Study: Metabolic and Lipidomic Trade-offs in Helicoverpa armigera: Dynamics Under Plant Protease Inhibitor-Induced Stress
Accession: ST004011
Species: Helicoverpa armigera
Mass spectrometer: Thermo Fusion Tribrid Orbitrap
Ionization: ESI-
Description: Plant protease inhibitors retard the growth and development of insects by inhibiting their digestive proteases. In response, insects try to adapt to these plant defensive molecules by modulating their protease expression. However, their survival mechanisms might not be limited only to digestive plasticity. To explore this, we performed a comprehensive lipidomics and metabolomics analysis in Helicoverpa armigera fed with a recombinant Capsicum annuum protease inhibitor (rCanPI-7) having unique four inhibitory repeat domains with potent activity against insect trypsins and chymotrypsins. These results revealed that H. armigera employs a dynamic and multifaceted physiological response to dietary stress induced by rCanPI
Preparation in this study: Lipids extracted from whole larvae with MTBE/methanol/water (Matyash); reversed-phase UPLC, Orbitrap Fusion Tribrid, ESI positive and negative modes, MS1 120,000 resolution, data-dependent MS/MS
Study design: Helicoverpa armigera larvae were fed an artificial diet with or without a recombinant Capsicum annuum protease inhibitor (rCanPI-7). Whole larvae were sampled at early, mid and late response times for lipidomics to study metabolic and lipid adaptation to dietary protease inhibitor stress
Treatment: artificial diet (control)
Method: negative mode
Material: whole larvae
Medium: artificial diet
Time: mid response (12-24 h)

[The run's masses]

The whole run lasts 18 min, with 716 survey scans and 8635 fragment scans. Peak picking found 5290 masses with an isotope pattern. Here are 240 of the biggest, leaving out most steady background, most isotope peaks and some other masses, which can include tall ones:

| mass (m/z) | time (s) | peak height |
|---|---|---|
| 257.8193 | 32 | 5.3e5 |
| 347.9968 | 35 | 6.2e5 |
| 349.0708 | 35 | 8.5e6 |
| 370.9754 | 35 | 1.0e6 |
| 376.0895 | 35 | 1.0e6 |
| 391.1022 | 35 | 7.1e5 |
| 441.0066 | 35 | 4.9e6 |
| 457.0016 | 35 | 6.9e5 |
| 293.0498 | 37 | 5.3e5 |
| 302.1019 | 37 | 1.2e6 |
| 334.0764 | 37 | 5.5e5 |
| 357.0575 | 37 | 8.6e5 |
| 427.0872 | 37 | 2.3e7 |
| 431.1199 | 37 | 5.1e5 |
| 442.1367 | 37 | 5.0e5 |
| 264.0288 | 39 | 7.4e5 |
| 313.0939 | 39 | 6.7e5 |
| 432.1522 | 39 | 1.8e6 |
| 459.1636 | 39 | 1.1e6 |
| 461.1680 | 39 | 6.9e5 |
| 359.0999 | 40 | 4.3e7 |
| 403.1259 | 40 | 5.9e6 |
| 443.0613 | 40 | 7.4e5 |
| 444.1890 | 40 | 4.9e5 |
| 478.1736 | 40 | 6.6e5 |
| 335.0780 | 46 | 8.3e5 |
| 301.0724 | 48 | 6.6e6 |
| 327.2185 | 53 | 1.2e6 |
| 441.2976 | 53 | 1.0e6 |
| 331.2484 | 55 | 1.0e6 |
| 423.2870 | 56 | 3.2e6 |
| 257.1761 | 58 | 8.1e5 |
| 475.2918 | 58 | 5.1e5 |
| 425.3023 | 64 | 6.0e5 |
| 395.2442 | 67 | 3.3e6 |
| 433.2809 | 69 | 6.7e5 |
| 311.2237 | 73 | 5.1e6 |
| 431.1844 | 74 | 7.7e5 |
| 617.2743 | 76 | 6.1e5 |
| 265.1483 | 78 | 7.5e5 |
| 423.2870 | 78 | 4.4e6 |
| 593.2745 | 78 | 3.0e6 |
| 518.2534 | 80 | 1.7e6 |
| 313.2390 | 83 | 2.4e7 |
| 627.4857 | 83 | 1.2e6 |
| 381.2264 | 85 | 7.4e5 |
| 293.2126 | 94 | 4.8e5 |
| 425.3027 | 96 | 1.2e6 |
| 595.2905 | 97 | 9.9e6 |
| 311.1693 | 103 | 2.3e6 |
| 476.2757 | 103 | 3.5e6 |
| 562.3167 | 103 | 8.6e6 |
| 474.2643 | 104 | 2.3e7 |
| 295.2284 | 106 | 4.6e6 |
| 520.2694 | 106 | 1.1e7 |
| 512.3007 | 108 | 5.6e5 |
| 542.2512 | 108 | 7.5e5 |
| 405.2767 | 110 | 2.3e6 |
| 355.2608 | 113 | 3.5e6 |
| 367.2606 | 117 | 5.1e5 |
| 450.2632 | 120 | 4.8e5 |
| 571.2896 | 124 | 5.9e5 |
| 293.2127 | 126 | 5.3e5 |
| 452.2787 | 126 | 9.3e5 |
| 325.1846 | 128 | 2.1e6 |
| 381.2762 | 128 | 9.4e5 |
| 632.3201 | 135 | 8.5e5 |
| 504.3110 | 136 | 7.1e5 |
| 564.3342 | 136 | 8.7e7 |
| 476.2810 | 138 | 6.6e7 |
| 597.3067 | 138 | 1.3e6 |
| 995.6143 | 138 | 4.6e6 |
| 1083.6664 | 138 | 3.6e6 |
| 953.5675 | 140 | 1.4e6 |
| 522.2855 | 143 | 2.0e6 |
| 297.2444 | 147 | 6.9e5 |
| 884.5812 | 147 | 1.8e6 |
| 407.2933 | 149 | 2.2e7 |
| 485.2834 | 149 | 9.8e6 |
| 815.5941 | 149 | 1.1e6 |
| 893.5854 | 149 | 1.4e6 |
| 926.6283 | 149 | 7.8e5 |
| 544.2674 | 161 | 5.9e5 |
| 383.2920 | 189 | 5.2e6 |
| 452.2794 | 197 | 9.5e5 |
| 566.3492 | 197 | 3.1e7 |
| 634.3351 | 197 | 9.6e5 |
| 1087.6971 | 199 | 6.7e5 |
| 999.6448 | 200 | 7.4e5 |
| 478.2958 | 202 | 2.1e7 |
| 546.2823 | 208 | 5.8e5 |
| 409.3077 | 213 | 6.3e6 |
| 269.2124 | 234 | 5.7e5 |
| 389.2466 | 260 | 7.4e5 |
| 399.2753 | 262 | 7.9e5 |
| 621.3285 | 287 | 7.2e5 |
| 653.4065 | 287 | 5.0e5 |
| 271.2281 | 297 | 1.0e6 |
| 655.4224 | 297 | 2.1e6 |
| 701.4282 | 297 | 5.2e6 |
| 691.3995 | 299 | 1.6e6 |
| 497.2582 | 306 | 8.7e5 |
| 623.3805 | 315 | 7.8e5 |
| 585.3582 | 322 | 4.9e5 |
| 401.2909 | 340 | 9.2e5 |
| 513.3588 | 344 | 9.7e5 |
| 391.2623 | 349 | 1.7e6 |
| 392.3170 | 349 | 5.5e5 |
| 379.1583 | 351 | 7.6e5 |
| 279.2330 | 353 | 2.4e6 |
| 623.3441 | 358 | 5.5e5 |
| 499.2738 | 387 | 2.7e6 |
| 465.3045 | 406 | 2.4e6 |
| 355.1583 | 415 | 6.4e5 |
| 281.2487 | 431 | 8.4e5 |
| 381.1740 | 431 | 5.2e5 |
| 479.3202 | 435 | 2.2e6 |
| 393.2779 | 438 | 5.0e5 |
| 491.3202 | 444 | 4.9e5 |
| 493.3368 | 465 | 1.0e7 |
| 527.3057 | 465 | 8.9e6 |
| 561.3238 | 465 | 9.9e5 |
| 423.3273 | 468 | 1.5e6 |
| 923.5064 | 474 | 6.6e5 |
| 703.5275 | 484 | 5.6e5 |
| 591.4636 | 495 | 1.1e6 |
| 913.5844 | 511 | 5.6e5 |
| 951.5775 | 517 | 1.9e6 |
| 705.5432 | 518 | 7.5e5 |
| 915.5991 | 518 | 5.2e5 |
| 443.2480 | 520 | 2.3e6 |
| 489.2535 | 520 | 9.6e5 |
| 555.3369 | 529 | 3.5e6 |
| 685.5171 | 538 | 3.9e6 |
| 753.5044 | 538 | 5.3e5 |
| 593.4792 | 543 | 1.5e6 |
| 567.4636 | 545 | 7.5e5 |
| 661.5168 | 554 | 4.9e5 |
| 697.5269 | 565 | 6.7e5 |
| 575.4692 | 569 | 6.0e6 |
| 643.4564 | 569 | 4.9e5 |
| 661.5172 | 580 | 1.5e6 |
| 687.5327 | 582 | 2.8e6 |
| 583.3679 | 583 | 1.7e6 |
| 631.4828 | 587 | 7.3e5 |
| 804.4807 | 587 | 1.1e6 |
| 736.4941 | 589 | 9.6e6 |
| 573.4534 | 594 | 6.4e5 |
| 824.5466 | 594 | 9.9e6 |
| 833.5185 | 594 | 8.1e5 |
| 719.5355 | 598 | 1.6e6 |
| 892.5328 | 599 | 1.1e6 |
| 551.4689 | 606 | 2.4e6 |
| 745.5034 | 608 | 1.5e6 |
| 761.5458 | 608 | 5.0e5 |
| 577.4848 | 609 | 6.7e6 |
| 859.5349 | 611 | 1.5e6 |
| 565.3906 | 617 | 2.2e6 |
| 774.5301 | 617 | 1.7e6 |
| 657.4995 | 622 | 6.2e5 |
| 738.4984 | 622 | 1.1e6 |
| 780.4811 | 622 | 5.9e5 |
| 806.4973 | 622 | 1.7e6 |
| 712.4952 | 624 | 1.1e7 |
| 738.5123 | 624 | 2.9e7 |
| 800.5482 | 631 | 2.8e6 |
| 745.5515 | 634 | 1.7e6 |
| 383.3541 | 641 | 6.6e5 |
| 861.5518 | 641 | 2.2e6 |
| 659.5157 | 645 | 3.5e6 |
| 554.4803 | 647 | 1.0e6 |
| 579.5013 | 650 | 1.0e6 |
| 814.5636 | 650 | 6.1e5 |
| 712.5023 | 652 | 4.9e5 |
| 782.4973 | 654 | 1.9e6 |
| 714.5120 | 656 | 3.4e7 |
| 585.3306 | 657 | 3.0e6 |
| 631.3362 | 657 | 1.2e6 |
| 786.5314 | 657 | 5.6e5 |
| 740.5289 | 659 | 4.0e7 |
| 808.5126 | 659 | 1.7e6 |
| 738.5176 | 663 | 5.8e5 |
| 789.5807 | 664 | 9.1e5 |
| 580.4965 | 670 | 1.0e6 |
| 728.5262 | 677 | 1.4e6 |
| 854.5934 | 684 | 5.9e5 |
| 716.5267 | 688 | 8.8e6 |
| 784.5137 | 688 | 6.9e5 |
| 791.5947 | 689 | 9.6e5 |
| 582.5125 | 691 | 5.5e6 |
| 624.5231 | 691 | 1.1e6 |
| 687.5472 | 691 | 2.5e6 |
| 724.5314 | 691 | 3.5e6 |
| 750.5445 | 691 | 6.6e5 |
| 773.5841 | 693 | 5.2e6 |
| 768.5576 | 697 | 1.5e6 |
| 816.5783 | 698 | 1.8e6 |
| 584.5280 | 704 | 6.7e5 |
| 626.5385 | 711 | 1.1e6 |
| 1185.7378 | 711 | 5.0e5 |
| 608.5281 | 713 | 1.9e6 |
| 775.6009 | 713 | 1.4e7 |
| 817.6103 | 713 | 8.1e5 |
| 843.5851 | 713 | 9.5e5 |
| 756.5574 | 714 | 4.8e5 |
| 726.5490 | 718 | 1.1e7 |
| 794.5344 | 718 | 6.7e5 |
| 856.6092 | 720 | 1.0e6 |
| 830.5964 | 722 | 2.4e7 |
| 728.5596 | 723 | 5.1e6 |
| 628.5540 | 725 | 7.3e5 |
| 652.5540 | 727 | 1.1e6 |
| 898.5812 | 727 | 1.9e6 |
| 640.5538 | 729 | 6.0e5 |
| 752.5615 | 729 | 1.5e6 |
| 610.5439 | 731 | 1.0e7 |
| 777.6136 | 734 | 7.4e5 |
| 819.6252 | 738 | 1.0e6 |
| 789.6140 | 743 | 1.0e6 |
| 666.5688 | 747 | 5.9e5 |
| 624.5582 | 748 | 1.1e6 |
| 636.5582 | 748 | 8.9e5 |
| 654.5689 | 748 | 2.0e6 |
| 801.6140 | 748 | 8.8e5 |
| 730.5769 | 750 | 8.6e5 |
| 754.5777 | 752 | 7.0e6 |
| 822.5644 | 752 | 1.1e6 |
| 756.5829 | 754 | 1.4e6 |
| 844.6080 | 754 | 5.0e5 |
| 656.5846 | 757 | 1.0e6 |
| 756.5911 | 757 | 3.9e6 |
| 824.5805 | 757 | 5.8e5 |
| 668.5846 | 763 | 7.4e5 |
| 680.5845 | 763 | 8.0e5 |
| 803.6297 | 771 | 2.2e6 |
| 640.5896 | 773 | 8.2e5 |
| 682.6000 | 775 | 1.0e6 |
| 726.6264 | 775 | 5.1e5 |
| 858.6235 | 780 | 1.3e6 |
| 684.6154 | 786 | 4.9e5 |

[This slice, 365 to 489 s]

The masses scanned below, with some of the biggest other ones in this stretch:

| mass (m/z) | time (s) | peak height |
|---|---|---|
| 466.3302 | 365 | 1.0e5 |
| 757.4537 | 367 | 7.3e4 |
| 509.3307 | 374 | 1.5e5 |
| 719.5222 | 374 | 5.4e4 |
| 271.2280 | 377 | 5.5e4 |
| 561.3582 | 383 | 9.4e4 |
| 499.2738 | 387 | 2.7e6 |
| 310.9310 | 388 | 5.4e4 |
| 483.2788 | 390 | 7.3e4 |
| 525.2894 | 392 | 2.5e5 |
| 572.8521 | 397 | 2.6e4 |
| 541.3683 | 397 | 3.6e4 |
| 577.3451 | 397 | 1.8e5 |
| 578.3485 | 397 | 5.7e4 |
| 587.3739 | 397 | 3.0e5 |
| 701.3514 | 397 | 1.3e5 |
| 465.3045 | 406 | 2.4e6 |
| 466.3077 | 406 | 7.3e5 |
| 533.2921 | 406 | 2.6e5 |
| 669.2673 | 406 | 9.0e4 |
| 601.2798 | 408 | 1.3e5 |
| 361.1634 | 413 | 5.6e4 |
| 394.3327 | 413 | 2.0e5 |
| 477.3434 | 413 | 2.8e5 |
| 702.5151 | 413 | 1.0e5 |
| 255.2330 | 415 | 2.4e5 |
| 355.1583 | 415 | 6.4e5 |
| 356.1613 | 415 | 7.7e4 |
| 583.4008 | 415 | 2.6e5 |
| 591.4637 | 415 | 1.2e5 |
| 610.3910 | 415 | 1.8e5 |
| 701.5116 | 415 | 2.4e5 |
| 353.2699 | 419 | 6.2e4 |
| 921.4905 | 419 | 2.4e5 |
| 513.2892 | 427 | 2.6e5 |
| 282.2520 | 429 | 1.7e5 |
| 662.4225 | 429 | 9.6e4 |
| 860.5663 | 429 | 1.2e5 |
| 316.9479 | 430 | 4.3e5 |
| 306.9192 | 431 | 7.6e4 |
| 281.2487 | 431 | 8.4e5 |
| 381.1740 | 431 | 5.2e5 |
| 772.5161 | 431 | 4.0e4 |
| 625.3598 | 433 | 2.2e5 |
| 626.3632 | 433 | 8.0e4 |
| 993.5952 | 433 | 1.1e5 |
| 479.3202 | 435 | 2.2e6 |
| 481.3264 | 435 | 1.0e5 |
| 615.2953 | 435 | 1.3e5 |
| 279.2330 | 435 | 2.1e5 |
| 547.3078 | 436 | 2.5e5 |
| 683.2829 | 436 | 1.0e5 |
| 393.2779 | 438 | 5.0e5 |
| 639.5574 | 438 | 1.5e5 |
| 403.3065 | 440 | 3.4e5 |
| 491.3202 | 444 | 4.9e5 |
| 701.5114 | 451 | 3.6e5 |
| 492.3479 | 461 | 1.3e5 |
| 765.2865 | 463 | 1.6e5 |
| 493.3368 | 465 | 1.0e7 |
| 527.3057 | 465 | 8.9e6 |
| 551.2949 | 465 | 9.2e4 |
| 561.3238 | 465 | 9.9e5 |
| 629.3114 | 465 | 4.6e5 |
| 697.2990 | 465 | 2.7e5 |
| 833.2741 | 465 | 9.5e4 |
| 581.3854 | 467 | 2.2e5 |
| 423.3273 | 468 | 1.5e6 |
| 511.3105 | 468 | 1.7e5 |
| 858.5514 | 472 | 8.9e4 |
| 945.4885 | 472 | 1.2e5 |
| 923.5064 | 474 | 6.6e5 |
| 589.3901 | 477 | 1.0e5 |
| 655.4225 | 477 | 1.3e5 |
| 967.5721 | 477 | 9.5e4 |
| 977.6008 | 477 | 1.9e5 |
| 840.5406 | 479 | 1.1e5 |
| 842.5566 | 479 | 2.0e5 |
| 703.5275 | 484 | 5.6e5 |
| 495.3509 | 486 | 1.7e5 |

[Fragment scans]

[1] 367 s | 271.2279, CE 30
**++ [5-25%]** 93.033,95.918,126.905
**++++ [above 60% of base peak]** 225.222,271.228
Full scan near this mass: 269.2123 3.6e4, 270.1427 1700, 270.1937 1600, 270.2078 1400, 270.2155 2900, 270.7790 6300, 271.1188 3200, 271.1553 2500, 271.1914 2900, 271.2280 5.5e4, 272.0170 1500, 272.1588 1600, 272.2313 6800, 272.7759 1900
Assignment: Ion formula C16H31O3-; adduct and structure open. Estimated probability 1.00. Likely class: Fatty Acyls.
Peak assignments:
  225.222: C15H29O- (loss of CH2O2)
  271.228: C16H31O3- precursor

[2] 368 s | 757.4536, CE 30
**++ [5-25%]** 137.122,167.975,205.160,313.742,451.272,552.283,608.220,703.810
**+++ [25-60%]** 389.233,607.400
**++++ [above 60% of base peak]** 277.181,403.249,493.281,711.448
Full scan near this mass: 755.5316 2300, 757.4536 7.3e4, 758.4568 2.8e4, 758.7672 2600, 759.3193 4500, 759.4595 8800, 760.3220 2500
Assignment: Precursor loses CH2O2 to 711.448. Formula candidates: C43H65O11- 0.84. If C43H65O11-: assigned ions: 711.448 C42H63O9-, 607.400 C38H55O6-, 493.281 C27H41O8-, 451.272 C25H39O7-, 403.249 C24H35O5-, 389.233 C23H33O5-, 277.181 C17H25O3-, 205.160 C14H21O-. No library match.

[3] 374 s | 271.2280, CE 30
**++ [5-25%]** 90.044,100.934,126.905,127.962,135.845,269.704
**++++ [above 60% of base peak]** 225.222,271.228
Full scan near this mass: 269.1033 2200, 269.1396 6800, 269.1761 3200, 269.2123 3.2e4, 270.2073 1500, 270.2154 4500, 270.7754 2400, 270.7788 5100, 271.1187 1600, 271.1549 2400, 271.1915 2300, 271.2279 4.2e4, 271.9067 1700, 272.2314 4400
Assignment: Ion formula C16H31O3-; adduct and structure open. Estimated probability 1.00. Likely class: Fatty Acyls.
Peak assignments:
  225.222: C15H29O- (loss of CH2O2)
  271.228: C16H31O3- precursor

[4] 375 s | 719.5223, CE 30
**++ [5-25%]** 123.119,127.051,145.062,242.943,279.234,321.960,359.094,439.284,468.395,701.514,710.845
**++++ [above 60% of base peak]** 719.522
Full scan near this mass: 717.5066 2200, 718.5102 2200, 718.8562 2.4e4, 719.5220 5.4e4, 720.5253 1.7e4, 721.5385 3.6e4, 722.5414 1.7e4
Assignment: Level 4: C41H72N2O8 | [M-H]-.
Peak assignments:
  123.119: C9H15-
  127.051: C5H7N2O2-
  145.062: C5H9N2O3-
  279.234: C18H31O2-
  439.284: C23H39N2O6-
  701.514: C41H69N2O7- (loss of H2O)
  719.522: C41H71N2O8- precursor

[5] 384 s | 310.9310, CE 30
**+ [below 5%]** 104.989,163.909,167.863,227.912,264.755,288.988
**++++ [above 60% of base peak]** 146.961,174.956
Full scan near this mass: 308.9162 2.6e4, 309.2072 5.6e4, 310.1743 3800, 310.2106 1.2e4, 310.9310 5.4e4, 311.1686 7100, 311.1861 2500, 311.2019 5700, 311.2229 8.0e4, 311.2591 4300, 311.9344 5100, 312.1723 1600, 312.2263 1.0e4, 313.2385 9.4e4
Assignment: Reads as inorganic or metal-containing ion. Estimated probability 0.65. The spectrum may be mixed.

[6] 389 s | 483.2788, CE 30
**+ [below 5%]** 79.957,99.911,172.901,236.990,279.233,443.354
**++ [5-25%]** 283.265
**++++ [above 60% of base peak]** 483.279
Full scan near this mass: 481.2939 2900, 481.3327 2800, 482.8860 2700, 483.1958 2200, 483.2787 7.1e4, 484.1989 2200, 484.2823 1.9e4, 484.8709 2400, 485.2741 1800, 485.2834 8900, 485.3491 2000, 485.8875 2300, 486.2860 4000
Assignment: Best ion formula, uncertain: C26H43O6S-. Estimated probability 0.51.
Structure candidates for C26H44O6S [M-H]-, most likely first:
  0.19 CCCc1c(OC)c(OC)c(S(=O)(=O)O)c2c1OC(C)(CC(C)C)C2C(C)(C)CC(C)(C)C
  0.81 something else
Peak assignments:
  279.233: C18H31O2-
  283.265: C18H35O2-
  483.279: C26H43O6S- precursor

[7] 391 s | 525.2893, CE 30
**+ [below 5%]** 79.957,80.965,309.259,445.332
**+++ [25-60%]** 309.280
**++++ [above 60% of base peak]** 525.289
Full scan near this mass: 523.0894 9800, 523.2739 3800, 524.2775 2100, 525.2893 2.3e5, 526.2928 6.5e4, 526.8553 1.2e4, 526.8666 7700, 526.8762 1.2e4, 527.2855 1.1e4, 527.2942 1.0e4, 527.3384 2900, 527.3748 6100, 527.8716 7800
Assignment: Formula candidates: C28H45O7S- 0.39. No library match.

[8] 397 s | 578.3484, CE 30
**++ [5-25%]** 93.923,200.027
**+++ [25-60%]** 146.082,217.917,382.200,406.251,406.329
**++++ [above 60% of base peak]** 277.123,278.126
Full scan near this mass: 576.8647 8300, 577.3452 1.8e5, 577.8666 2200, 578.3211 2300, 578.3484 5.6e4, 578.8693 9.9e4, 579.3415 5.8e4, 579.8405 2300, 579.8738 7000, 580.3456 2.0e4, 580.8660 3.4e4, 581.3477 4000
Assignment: Formula candidates: C28H53NO9P- 0.57. The first would be C28H54NO9P as [M-H]-. If C28H53NO9P-: fragments: 382.200 C16H33NO7P-, 277.123 C19H17O2-, 146.082 C6H12NO3-. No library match. The spectrum may be mixed.

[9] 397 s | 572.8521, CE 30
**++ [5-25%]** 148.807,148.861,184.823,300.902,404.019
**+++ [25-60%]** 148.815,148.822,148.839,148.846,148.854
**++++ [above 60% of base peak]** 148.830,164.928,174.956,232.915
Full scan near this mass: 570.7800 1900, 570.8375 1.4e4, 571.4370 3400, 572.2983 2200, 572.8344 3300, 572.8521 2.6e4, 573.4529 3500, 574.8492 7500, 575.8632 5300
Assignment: Reads as inorganic or metal-containing ion. Estimated probability 0.80.

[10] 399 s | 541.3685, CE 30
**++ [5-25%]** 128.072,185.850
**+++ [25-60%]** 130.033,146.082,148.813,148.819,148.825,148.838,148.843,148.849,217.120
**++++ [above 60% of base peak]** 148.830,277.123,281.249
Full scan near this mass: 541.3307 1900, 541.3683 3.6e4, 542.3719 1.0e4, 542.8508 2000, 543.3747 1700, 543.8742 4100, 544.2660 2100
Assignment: Best ion formula, uncertain: C29H53N2O5S-. This ion alone may not settle the call. Much of the strong signal is not assigned to this ion.

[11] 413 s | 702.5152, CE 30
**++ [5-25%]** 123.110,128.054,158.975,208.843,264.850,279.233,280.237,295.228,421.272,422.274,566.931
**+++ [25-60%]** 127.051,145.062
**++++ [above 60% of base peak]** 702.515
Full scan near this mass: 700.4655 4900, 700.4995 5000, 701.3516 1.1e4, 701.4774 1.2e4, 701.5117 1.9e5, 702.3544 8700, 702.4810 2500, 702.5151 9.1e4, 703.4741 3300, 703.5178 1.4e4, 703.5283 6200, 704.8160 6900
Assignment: No formula scored well. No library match.

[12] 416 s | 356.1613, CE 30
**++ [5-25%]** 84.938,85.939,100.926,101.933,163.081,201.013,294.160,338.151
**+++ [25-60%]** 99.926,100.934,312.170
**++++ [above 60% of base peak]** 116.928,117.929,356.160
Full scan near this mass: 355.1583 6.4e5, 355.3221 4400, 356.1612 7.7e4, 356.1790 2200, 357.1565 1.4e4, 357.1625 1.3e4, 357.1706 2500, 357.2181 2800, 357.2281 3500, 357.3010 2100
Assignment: Precursor loses CO2 to 312.170. No formula scored well. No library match.

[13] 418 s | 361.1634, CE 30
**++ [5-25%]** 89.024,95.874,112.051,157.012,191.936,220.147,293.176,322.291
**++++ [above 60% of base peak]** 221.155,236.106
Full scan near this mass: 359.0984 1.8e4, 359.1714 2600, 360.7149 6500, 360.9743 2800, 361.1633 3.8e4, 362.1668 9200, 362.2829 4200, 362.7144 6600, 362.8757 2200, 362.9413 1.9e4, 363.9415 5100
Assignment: Tentatively CC(C)(C)C1=CC(O)(CCC(=O)O)C=C(C(C)(C)C)C1=O (C17H26O4, [M-H+HCOONa]-). This ion alone may not settle the call. Estimated probability 0.62.
Peak assignments:
  89.024: C3H5O3-
  157.012: C4H6NaO5-
  220.147: C14H20O2-•
  221.155: C14H21O2-
  236.106: C13H16O4-•
  293.176: C17H25O4- (loss of CHNaO2)

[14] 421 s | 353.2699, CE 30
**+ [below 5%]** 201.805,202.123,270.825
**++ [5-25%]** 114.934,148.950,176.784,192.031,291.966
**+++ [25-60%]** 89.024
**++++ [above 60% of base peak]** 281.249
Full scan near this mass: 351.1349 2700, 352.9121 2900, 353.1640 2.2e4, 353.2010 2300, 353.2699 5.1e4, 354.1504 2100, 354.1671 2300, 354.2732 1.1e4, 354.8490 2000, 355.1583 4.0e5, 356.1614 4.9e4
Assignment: A weak lead: FA 18:1 ester of lactic acid, C21H38O4, [M-H]-. A better scan would help confirm this. Estimated probability 0.65.
Peak assignments:
  89.024: C3H5O3-
  281.249: C18H33O2- (loss of C3H4O2)

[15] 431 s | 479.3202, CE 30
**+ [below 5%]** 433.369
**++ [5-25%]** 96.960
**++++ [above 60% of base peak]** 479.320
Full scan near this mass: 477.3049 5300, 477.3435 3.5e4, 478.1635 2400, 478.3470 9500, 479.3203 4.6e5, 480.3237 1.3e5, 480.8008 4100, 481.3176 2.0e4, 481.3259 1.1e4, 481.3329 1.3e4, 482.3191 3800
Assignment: Ion C28H47O4S-, likely [M-H]- of C28H48O4S; structure open. Estimated probability 0.78. Likely class: Steroids and steroid derivatives.
Structure candidates for C28H48O4S [M-H]-, most likely first:
  0.07 CC(C)C(C)CCC(C)C1CCC2C3=CCC4CC(OS(=O)(=O)O)CCC4(C)C3CCC21C (in silico)
  0.04 CC(C)CCCC(C)C1CCC2C1(C)CCC1C3(C)CCC(OS(=O)(=O)O)CC3=CCC12C
  0.89 something else
Peak assignments:
  96.960: HO4S-
  479.320: C28H47O4S- precursor

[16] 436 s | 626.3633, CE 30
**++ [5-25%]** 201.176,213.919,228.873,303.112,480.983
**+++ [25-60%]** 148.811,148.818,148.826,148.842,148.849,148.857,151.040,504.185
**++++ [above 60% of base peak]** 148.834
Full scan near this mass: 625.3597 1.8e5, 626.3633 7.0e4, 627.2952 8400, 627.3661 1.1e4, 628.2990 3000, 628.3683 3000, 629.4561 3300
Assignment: Best ion formula, uncertain: C33H53O11-. The selected precursor is its M+1 isotope peak.

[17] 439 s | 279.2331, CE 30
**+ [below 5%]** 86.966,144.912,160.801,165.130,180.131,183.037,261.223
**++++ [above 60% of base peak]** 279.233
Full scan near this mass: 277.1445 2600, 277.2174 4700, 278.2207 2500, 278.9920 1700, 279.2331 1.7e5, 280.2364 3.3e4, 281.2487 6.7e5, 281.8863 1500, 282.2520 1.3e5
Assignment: Ion formula C18H31O2-; adduct and structure open. May be an in-source fragment.

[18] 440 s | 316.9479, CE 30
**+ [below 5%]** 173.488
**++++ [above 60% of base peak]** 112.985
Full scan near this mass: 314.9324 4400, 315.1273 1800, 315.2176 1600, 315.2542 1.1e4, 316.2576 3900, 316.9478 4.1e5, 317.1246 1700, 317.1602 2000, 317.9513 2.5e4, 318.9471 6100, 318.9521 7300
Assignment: Probably not a sample metabolite as such: salt cluster ion, C5HO6F6Na2-. A better scan would help confirm this. Estimated probability 0.93.

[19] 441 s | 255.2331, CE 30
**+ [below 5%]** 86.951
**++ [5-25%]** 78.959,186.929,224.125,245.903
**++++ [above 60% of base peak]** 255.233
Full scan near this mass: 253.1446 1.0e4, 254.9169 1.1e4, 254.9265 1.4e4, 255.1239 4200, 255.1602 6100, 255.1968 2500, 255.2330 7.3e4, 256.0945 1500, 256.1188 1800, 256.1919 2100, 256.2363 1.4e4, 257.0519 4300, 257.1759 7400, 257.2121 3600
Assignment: Best ion formula, uncertain: C16H31O2-. May be an in-source fragment.

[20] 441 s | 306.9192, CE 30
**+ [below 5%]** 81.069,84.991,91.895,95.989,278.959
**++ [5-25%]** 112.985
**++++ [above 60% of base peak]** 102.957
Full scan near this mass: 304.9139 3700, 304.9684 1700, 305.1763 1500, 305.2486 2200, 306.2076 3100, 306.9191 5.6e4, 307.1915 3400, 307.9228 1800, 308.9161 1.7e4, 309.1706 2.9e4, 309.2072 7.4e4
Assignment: Reads as inorganic or metal-containing ion. Estimated probability 0.65.

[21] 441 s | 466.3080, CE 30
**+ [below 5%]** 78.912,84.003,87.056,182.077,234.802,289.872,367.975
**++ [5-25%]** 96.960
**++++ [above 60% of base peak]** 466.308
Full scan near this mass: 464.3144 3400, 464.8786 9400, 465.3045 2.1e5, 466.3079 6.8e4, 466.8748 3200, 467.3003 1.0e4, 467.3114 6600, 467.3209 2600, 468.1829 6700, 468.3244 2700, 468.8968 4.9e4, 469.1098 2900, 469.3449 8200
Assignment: Ion formula C27H45O4S-; adduct and structure open. The selected precursor is its M+1 isotope peak.

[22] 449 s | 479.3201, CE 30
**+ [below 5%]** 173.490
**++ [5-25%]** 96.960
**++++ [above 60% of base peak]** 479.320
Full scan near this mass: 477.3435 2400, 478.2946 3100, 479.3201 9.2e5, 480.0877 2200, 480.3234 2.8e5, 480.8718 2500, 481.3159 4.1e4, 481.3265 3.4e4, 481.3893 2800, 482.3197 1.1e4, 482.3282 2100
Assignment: Likely CC(C)C(C)CCC(C)C1CCC2C3CC=C4CC(OS(=O)(=O)O)CCC4(C)C3CCC12C or a close isomer (C28H48O4S, [M-H]-). A better scan would help confirm this. Estimated probability 0.74.
Structure candidates for C28H48O4S [M-H]-, most likely first:
  0.22 CC(C)C(C)CCC(C)C1CCC2C3CC=C4CC(OS(=O)(=O)O)CCC4(C)C3CCC12C
  0.04 CC1CCC2(C)C(=CCC3C2CCC2(C)C(C(C)CCC(OS(=O)(=O)O)C(C)C)CCC32)C1
  0.04 C=C(CCC(C)C1CCC2C3CCC4CC(OS(=O)(=O)O)CCC4(C)C3CCC12C)C(C)C
  0.70 something else
Peak assignments:
  96.960: HO4S-
  479.320: C28H47O4S- precursor

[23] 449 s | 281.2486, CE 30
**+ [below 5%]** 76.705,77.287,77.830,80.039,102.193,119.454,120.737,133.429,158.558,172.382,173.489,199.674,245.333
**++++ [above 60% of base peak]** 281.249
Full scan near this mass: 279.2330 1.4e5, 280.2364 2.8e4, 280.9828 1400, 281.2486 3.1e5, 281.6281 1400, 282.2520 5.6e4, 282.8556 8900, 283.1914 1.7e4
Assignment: Ion formula C18H33O2-; adduct and structure open. A better scan would help confirm this.

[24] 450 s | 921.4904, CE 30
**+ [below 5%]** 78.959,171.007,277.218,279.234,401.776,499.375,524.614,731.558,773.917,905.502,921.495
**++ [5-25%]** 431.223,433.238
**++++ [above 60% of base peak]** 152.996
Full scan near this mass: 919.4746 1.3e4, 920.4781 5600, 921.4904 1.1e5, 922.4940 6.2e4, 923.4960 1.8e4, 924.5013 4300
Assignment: Tentatively CCC=CC=CC=CCCCCCCCCCC(=O)OCC(O)COP(=O)(O)OCC(O)COP(=O)(O)OCC(O)COC(=O)CCCCCCCCC=CC=CCCCCC or a related isomer (C45H80O15P2, [M-H]-). Estimated probability 0.52. Likely class: Glycerophospholipids.
Structure candidates for C45H80O15P2 [M-H]-, most likely first:
  0.42 CCC=CC=CC=CCCCCCCCCCC(=O)OCC(O)COP(=O)(O)OCC(O)COP(=O)(O)OCC(O)COC(=O)CCCCCCCCC=CC=CCCCCC
  0.58 something else
Peak assignments:
  78.959: O3P-
  152.996: C3H6O5P-
  171.007: C3H8O6P-
  277.218: C18H29O2-
  279.234: C18H31O2-
  921.495: C45H79O15P2- precursor

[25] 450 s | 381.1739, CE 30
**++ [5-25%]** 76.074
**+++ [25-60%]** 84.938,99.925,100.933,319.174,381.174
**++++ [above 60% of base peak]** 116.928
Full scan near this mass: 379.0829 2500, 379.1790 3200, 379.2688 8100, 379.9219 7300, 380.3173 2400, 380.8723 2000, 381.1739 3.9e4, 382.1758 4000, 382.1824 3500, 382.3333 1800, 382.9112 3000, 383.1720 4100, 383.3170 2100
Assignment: Probably not a sample metabolite as such: chromium adduct ion, CrC18H33O5-. Estimated probability 0.50.

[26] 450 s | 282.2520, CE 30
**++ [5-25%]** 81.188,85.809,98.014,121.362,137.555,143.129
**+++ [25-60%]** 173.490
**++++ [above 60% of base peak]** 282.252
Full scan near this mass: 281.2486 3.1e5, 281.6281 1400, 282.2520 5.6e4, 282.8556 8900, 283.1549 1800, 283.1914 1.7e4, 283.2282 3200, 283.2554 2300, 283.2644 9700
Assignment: Best ion formula, uncertain: C18H33O2-. The selected precursor is its M+1 isotope peak.

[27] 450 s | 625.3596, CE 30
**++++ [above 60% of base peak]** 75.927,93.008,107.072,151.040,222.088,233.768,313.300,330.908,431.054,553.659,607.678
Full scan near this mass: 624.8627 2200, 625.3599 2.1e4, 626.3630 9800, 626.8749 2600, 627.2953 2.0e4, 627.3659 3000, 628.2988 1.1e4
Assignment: Best ion formula, uncertain: C33H53O11-. A better scan would help confirm this. Much of the strong signal is not assigned to this ion.

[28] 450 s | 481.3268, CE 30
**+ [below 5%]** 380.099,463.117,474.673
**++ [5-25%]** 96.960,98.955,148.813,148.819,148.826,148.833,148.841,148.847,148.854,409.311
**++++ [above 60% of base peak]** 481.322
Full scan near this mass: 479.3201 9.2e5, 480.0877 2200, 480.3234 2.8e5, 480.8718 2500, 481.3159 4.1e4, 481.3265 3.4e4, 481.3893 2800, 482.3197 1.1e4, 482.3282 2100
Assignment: Best ion formula, uncertain: C28H47O4S-. The selected precursor is its M+2 isotope peak. The spectrum may be mixed.

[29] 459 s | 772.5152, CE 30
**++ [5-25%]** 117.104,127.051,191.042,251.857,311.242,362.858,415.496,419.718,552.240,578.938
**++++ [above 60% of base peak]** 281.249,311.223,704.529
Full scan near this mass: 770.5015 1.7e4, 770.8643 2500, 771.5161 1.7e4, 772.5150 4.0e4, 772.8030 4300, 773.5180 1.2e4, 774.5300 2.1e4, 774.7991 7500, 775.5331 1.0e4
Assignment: Best ion formula, uncertain: C41H75NO10P-.

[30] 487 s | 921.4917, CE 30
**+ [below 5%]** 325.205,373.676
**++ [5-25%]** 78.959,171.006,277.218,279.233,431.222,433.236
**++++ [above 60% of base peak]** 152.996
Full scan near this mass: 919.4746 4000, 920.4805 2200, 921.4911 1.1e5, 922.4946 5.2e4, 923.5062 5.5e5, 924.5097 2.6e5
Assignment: Tentatively CCC=CC=CC=CCCCCCCCCCC(=O)OCC(O)COP(=O)(O)OCC(O)COP(=O)(O)OCC(O)COC(=O)CCCCCCCCC=CC=CCCCCC or a related isomer (C45H80O15P2, [M-H]-). Estimated probability 0.52. Likely class: Glycerophospholipids.
Structure candidates for C45H80O15P2 [M-H]-, most likely first:
  0.42 CCC=CC=CC=CCCCCCCCCCC(=O)OCC(O)COP(=O)(O)OCC(O)COP(=O)(O)OCC(O)COC(=O)CCCCCCCCC=CC=CCCCCC
  0.58 something else
Peak assignments:
  78.959: O3P-
  152.996: C3H6O5P-
  171.006: C3H8O6P-
  277.218: C18H29O2-
  279.233: C18H31O2-
  433.236: C21H38O7P-

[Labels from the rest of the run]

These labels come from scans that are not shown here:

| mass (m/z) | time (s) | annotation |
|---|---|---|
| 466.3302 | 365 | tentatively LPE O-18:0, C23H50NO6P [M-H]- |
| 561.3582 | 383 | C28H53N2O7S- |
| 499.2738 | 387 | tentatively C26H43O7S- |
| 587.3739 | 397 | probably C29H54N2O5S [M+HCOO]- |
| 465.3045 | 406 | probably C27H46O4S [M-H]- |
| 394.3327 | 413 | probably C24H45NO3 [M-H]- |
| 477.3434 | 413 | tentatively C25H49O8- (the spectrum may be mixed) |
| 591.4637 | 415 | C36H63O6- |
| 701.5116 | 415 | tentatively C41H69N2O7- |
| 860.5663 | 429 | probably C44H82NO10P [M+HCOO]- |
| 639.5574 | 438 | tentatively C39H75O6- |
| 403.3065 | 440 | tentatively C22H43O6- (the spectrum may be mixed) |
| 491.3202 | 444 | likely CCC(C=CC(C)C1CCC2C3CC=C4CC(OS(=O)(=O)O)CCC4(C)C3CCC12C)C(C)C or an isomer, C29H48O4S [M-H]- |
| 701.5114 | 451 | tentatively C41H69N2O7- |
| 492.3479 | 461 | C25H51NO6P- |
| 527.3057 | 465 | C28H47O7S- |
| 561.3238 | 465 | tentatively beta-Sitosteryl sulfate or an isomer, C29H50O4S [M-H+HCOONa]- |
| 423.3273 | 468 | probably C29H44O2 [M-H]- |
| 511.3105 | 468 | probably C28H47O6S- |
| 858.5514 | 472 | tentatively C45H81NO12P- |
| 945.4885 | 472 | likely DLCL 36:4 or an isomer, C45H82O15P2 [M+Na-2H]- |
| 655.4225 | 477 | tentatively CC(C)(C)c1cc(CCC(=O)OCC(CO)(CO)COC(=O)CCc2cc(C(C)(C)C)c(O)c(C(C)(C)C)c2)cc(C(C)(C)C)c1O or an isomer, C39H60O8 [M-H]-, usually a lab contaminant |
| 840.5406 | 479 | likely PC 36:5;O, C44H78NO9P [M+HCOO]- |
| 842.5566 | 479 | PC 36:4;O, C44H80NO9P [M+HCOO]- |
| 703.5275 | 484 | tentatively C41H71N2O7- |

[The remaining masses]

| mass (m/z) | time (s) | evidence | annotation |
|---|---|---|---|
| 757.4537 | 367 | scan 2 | unknown |
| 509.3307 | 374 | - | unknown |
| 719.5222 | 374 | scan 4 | probably C41H72N2O8 [M-H]- |
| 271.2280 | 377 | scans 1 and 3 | C16H31O3- |
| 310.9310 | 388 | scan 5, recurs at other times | probably an inorganic or metal-containing ion (perhaps background, or a peak's tail) |
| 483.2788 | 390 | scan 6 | tentatively C26H43O6S- |
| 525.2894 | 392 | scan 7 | unknown |
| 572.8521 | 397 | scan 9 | probably an inorganic or metal-containing ion |
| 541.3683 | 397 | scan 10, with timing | probably [M-H]- of the molecule that gives 587.3739 (C29H54N2O5S) |
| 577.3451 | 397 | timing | probably [M+Cl]- of the molecule that gives 587.3739 (C29H54N2O5S) |
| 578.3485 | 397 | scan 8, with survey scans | probably an isotope peak of 577.3451 |
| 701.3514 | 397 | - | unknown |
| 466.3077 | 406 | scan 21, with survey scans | probably an isotope peak of 465.3045 |
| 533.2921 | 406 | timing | probably [M-H+HCOONa]- of the molecule that gives 465.3045 (C27H46O4S) |
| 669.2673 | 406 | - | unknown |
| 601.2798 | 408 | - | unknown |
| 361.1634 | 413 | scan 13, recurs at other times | tentatively CC(C)(C)C1=CC(O)(CCC(=O)O)C=C(C(C)(C)C)C1=O, C17H26O4 [M-H+HCOONa]-, usually a lab contaminant (perhaps background, or a peak's tail) |
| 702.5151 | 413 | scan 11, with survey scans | probably an isotope peak of 701.5116 |
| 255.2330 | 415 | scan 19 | tentatively C16H31O2- |
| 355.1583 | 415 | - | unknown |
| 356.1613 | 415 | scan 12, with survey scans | probably an isotope peak of 355.1583 |
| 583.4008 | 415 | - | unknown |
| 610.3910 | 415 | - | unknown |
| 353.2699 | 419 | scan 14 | tentatively FA 18:1 ester of lactic acid, C21H38O4 [M-H]- |
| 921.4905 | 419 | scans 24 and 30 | tentatively CCC=CC=CC=CCCCCCCCCCC(=O)OCC(O)COP(=O)(O)OCC(O)COP(=O)(O)OCC(O)COC(=O)CCCCCCCCC=CC=CCCCCC or an isomer, C45H80O15P2 [M-H]- |
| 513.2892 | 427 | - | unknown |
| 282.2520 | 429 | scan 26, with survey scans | probably an isotope peak of 281.2487 |
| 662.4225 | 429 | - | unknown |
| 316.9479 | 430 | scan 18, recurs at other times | probably a salt cluster ion (perhaps background, or a peak's tail) |
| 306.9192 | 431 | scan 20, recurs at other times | probably an inorganic or metal-containing ion (perhaps background, or a peak's tail) |
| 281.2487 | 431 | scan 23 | probably C18H33O2- |
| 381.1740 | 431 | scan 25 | probably a chromium adduct ion |
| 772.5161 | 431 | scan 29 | tentatively C41H75NO10P- |
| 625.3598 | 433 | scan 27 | tentatively C33H53O11- (the spectrum may be mixed) |
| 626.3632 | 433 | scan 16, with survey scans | probably an isotope peak of 625.3598 |
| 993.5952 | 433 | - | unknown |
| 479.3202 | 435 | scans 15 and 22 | likely CC(C)C(C)CCC(C)C1CCC2C3CC=C4CC(OS(=O)(=O)O)CCC4(C)C3CCC12C or an isomer, C28H48O4S [M-H]- |
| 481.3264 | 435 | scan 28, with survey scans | probably an isotope peak of 479.3202 |
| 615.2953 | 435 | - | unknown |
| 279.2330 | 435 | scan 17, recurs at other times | probably C18H31O2- (perhaps background, or a peak's tail) |
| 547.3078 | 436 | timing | probably [M-H+HCOONa]- of the molecule that gives 479.3202 (C28H48O4S) |
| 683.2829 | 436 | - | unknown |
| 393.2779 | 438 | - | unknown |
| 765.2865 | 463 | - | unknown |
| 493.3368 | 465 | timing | probably [M-H]- of the molecule that gives 561.3238 (tentatively beta-Sitosteryl sulfate or an isomer) |
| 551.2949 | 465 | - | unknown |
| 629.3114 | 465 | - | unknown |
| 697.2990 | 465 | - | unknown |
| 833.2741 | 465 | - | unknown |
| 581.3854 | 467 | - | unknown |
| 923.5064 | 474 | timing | probably [M-H]- of the molecule that gives 945.4885 (likely DLCL 36:4 or an isomer) |
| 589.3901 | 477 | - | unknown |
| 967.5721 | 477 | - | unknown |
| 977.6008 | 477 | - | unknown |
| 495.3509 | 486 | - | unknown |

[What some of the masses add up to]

- At 397 s, 3 masses probably come from one molecule, C29H54N2O5S: 587.3739 [M+HCOO]-, 541.3683 [M-H]- and 577.3451 [M+Cl]-.
- At 406 s, 2 masses probably come from one molecule, C27H46O4S: 465.3045 [M-H]- and 533.2921 [M-H+HCOONa]-.
- At 435 s, 2 masses probably come from one molecule, likely CC(C)C(C)CCC(C)C1CCC2C3CC=C4CC(OS(=O)(=O)O)CCC4(C)C3CCC12C or an isomer (C28H48O4S): 479.3202 [M-H]- and 547.3078 [M-H+HCOONa]-.
- At 465 s, 2 masses probably come from one molecule, tentatively beta-Sitosteryl sulfate or an isomer (C29H50O4S): 561.3238 [M-H+HCOONa]- and 493.3368 [M-H]-.
- At 472 s, 2 masses probably come from one molecule, likely DLCL 36:4 or an isomer (C45H82O15P2): 945.4885 [M+Na-2H]- and 923.5064 [M-H]-.